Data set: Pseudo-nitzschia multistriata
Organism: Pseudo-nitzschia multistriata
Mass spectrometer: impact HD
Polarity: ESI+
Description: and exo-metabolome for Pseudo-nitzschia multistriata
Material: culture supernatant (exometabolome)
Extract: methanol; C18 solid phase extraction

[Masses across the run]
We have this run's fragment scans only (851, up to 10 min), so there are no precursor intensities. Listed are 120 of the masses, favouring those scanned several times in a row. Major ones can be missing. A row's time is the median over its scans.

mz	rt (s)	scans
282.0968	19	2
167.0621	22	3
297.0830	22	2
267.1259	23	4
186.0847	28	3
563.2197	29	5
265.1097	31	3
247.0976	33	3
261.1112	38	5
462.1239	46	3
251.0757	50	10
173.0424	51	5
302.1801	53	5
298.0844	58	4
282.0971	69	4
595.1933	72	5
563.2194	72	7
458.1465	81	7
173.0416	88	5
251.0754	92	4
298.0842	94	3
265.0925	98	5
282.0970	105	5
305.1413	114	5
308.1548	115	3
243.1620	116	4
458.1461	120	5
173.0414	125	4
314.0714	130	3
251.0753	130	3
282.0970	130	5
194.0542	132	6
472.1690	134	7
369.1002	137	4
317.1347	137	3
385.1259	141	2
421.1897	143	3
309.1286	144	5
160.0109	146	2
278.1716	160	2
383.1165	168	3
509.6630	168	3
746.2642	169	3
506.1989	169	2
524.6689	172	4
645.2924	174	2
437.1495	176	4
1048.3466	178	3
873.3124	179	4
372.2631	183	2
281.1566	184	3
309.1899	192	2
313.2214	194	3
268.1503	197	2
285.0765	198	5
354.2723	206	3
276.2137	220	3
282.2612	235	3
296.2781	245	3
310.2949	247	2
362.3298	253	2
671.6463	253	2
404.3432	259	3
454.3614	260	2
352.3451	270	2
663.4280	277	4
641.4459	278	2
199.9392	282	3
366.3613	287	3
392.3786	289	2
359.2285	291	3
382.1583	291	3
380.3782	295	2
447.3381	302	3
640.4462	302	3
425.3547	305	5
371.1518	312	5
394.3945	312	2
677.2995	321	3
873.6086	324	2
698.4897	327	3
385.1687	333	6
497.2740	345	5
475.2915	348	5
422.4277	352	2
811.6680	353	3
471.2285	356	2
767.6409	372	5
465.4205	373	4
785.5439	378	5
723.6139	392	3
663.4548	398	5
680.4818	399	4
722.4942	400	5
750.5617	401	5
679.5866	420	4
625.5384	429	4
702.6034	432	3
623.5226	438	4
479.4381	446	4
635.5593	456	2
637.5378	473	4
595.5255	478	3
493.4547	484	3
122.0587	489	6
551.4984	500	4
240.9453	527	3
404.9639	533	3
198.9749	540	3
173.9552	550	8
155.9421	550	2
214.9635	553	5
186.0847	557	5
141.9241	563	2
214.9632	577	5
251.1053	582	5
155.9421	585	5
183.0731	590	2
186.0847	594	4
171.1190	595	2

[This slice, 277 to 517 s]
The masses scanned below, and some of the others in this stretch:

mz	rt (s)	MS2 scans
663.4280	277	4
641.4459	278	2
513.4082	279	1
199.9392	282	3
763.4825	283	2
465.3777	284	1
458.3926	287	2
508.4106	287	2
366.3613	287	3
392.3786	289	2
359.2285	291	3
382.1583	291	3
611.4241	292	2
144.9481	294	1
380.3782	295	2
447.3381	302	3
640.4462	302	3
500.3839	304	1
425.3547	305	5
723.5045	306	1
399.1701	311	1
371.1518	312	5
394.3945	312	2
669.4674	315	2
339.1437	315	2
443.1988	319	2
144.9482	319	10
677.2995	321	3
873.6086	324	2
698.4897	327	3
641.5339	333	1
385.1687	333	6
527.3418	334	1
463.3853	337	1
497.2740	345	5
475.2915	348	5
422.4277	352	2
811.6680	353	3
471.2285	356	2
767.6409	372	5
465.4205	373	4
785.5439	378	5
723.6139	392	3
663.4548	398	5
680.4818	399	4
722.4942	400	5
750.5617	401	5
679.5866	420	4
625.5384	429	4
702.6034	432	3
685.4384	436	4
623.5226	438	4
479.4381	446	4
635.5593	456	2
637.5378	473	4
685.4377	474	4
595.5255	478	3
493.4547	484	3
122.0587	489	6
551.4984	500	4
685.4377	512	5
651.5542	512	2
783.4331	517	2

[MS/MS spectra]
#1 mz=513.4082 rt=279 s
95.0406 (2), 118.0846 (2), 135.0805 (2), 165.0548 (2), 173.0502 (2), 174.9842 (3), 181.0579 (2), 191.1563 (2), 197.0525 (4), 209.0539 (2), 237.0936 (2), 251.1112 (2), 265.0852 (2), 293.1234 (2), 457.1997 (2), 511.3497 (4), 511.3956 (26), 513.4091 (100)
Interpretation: Fragments with one fitting formula: 135.0805 C9H11O+.

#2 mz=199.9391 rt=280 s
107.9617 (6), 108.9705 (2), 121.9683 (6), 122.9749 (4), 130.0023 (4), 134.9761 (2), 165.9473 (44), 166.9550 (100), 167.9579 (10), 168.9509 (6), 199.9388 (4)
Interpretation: Reads as inorganic or metal-containing ion.

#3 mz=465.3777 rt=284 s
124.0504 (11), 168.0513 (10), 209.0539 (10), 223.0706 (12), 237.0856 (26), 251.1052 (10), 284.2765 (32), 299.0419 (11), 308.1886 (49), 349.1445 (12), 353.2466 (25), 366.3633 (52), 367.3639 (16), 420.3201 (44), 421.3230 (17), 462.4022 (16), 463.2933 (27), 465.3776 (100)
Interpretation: Neutral losses: C2H7N to 420.3201. Fragments with one fitting formula: 124.0504 C5H6N3O+.

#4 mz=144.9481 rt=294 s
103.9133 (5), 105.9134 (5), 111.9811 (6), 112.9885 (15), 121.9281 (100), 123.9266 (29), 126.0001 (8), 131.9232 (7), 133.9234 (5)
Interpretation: Reads as inorganic or metal-containing ion.

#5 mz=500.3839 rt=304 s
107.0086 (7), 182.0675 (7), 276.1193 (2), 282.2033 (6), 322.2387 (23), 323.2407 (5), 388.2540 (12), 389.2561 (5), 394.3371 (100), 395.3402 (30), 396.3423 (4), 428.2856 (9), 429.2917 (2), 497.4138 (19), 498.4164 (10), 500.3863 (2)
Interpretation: Candidate ion formulas, none certain: C26H56NNaO4P+, score 0.17.

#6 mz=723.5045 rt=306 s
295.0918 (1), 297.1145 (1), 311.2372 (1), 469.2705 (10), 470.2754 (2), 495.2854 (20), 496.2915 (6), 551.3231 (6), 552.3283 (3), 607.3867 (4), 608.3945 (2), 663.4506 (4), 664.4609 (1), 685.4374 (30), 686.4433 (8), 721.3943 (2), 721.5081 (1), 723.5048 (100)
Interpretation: Tentative composition C39H72NaO10+. A better scan would help confirm this.

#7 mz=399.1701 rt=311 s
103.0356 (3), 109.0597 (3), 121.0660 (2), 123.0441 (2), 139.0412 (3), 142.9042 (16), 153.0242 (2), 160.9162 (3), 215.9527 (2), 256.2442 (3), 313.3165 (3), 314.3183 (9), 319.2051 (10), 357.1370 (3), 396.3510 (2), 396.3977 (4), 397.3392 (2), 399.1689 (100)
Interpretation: No annotation.

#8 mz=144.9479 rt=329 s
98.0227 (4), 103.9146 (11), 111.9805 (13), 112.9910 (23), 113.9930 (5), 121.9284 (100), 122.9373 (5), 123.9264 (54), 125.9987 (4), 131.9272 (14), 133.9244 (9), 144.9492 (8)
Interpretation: Reads as inorganic or metal-containing ion.

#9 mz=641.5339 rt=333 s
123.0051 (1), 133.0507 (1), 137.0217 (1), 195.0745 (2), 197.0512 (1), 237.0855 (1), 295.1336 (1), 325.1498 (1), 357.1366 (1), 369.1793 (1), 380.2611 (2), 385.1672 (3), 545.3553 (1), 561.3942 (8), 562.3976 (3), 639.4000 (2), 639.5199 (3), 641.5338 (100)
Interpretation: Fragments with one fitting formula: 133.0507 C6H5N4+.

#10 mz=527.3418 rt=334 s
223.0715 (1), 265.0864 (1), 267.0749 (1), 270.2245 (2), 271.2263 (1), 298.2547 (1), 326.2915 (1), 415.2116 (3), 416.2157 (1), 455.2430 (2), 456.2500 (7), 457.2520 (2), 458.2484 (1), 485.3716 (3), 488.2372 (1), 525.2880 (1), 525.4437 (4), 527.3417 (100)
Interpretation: Tentative composition C30H47N4O2S+. This spectrum alone may not be enough to confirm it.

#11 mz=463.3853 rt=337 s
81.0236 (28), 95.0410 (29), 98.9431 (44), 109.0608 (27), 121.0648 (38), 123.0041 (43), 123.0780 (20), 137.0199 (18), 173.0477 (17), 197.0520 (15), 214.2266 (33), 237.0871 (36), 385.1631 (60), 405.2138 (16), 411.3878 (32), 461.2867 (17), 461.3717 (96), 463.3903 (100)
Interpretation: Fragments with one fitting formula: 121.0648 C8H9O+.

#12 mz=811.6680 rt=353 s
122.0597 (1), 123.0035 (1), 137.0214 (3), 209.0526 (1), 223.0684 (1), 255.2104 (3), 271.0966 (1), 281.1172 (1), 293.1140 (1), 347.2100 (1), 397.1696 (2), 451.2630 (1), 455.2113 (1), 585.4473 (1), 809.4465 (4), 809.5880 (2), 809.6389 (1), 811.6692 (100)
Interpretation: Fragments with one fitting formula: 122.0597 C7H8NO+.

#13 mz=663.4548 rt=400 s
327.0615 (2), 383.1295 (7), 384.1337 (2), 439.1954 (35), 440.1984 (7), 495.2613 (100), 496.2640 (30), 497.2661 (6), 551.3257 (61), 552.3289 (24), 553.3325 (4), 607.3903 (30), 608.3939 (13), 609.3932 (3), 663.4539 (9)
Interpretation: Composition C42H64O4P+; not identified further. A better scan would help confirm this.

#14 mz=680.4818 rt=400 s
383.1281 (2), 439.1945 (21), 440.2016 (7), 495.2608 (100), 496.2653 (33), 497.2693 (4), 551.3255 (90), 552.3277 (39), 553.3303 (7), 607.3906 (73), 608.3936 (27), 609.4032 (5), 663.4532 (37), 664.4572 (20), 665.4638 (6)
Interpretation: Tentative composition C42H67NO4P+. Another ion of the same compound would help confirm this.

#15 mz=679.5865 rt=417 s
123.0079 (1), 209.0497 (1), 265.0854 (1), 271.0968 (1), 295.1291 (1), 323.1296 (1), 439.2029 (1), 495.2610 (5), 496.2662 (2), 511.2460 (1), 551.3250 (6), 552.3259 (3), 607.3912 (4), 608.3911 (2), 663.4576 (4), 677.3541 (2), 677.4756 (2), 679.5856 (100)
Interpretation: Not annotated.

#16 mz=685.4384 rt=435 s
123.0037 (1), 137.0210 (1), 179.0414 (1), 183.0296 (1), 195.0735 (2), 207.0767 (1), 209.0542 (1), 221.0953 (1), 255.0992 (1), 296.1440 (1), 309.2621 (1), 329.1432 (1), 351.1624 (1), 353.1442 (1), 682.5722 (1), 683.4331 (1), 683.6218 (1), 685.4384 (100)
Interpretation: Composition C42H63NaO4P+; not identified further. Another ion of the same compound would help confirm this.

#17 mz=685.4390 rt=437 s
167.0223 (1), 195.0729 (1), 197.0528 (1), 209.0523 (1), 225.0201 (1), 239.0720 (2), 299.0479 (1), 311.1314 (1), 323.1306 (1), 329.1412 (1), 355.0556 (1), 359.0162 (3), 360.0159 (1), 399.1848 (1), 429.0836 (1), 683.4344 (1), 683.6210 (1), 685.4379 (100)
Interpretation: Composition C42H63NaO4P+; not identified further. Another ion of the same compound would help confirm this.

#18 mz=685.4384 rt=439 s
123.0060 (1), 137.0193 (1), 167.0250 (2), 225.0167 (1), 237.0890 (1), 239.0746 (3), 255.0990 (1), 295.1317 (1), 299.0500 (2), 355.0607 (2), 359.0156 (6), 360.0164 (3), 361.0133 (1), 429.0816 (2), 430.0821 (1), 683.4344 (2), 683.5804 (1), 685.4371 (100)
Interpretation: Tentative composition C42H63NaO4P+. Another ion of the same compound would help confirm this.

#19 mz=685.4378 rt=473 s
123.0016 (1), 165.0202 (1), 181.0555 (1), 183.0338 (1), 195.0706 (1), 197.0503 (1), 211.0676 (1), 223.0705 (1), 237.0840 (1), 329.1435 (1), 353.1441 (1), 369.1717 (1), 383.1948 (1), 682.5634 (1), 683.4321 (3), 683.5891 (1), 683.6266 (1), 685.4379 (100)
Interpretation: Composition C42H63NaO4P+; not identified further. Another ion of the same compound would help confirm this.

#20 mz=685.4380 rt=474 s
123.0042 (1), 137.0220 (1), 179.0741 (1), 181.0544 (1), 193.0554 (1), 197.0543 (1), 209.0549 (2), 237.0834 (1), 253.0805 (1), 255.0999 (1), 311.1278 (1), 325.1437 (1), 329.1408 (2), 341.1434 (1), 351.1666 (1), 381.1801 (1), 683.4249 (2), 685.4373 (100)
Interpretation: Composition C42H63NaO4P+; not identified further. Another ion of the same compound would help confirm this.

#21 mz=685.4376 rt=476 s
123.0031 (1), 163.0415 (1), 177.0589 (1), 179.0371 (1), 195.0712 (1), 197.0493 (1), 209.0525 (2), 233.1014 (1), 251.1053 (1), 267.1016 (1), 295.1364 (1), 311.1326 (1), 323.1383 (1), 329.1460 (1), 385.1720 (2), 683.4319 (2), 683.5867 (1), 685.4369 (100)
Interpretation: Composition C42H63NaO4P+; not identified further. Another ion of the same compound would help confirm this.

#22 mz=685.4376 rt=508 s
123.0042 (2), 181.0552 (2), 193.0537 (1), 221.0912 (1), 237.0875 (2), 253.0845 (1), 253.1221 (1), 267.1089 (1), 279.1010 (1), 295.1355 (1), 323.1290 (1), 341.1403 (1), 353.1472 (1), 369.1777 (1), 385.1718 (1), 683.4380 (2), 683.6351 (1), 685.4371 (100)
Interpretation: Composition C42H63NaO4P+; not identified further. Another ion of the same compound would help confirm this.

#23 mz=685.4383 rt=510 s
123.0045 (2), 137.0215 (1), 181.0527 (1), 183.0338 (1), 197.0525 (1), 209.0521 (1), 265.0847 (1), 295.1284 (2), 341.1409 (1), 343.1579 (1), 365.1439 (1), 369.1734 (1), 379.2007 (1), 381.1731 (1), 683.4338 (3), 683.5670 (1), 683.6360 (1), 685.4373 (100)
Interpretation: Tentative composition C42H63NaO4P+. Another ion of the same compound would help confirm this.

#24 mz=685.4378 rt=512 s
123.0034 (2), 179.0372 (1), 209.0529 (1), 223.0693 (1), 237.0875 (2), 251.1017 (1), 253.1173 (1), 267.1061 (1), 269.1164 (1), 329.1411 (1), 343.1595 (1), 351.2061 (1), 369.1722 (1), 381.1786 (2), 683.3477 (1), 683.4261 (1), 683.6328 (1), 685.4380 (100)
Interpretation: Composition C42H63NaO4P+; not identified further. Another ion of the same compound would help confirm this.

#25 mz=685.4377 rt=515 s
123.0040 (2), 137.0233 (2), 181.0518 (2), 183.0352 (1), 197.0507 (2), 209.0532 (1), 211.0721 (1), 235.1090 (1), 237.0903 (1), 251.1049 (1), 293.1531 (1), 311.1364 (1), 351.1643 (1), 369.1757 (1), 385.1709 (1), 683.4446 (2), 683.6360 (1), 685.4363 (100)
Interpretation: Tentative composition C42H63NaO4P+. Another ion of the same compound would help confirm this.

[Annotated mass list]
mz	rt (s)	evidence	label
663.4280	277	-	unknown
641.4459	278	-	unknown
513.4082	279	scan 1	unknown
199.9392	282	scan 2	probably an inorganic or metal-containing ion
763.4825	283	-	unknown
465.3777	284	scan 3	unknown
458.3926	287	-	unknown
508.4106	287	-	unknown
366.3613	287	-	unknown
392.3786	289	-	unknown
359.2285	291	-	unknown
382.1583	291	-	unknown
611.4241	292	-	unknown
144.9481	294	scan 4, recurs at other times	probably an inorganic or metal-containing ion (perhaps background, or a peak's tail)
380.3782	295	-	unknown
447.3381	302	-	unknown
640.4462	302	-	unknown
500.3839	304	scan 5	unknown
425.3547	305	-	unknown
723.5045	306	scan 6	tentatively C39H72NaO10+
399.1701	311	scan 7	unknown
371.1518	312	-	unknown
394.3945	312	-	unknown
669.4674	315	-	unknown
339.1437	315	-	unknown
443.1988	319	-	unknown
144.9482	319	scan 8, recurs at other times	probably an inorganic or metal-containing ion (perhaps background, or a peak's tail)
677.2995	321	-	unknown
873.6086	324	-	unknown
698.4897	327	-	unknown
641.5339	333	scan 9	unknown
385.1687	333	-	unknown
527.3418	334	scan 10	tentatively C30H47N4O2S+
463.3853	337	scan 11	unknown
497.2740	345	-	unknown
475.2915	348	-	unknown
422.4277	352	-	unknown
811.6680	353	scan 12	unknown
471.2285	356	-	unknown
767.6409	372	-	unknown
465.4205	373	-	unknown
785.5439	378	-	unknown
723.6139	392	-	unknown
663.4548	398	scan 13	probably C42H64O4P+
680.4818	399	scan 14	tentatively C42H67NO4P+
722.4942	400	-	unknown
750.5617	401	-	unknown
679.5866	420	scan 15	unknown
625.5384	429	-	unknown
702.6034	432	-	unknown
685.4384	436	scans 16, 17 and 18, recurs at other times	probably C42H63NaO4P+ (perhaps background, or a peak's tail)
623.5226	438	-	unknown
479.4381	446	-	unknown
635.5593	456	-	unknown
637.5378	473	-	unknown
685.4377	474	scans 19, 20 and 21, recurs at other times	probably C42H63NaO4P+ (perhaps background, or a peak's tail)
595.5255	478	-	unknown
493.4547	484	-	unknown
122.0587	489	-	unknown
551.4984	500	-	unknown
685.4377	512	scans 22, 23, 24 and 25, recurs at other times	probably C42H63NaO4P+ (perhaps background, or a peak's tail)
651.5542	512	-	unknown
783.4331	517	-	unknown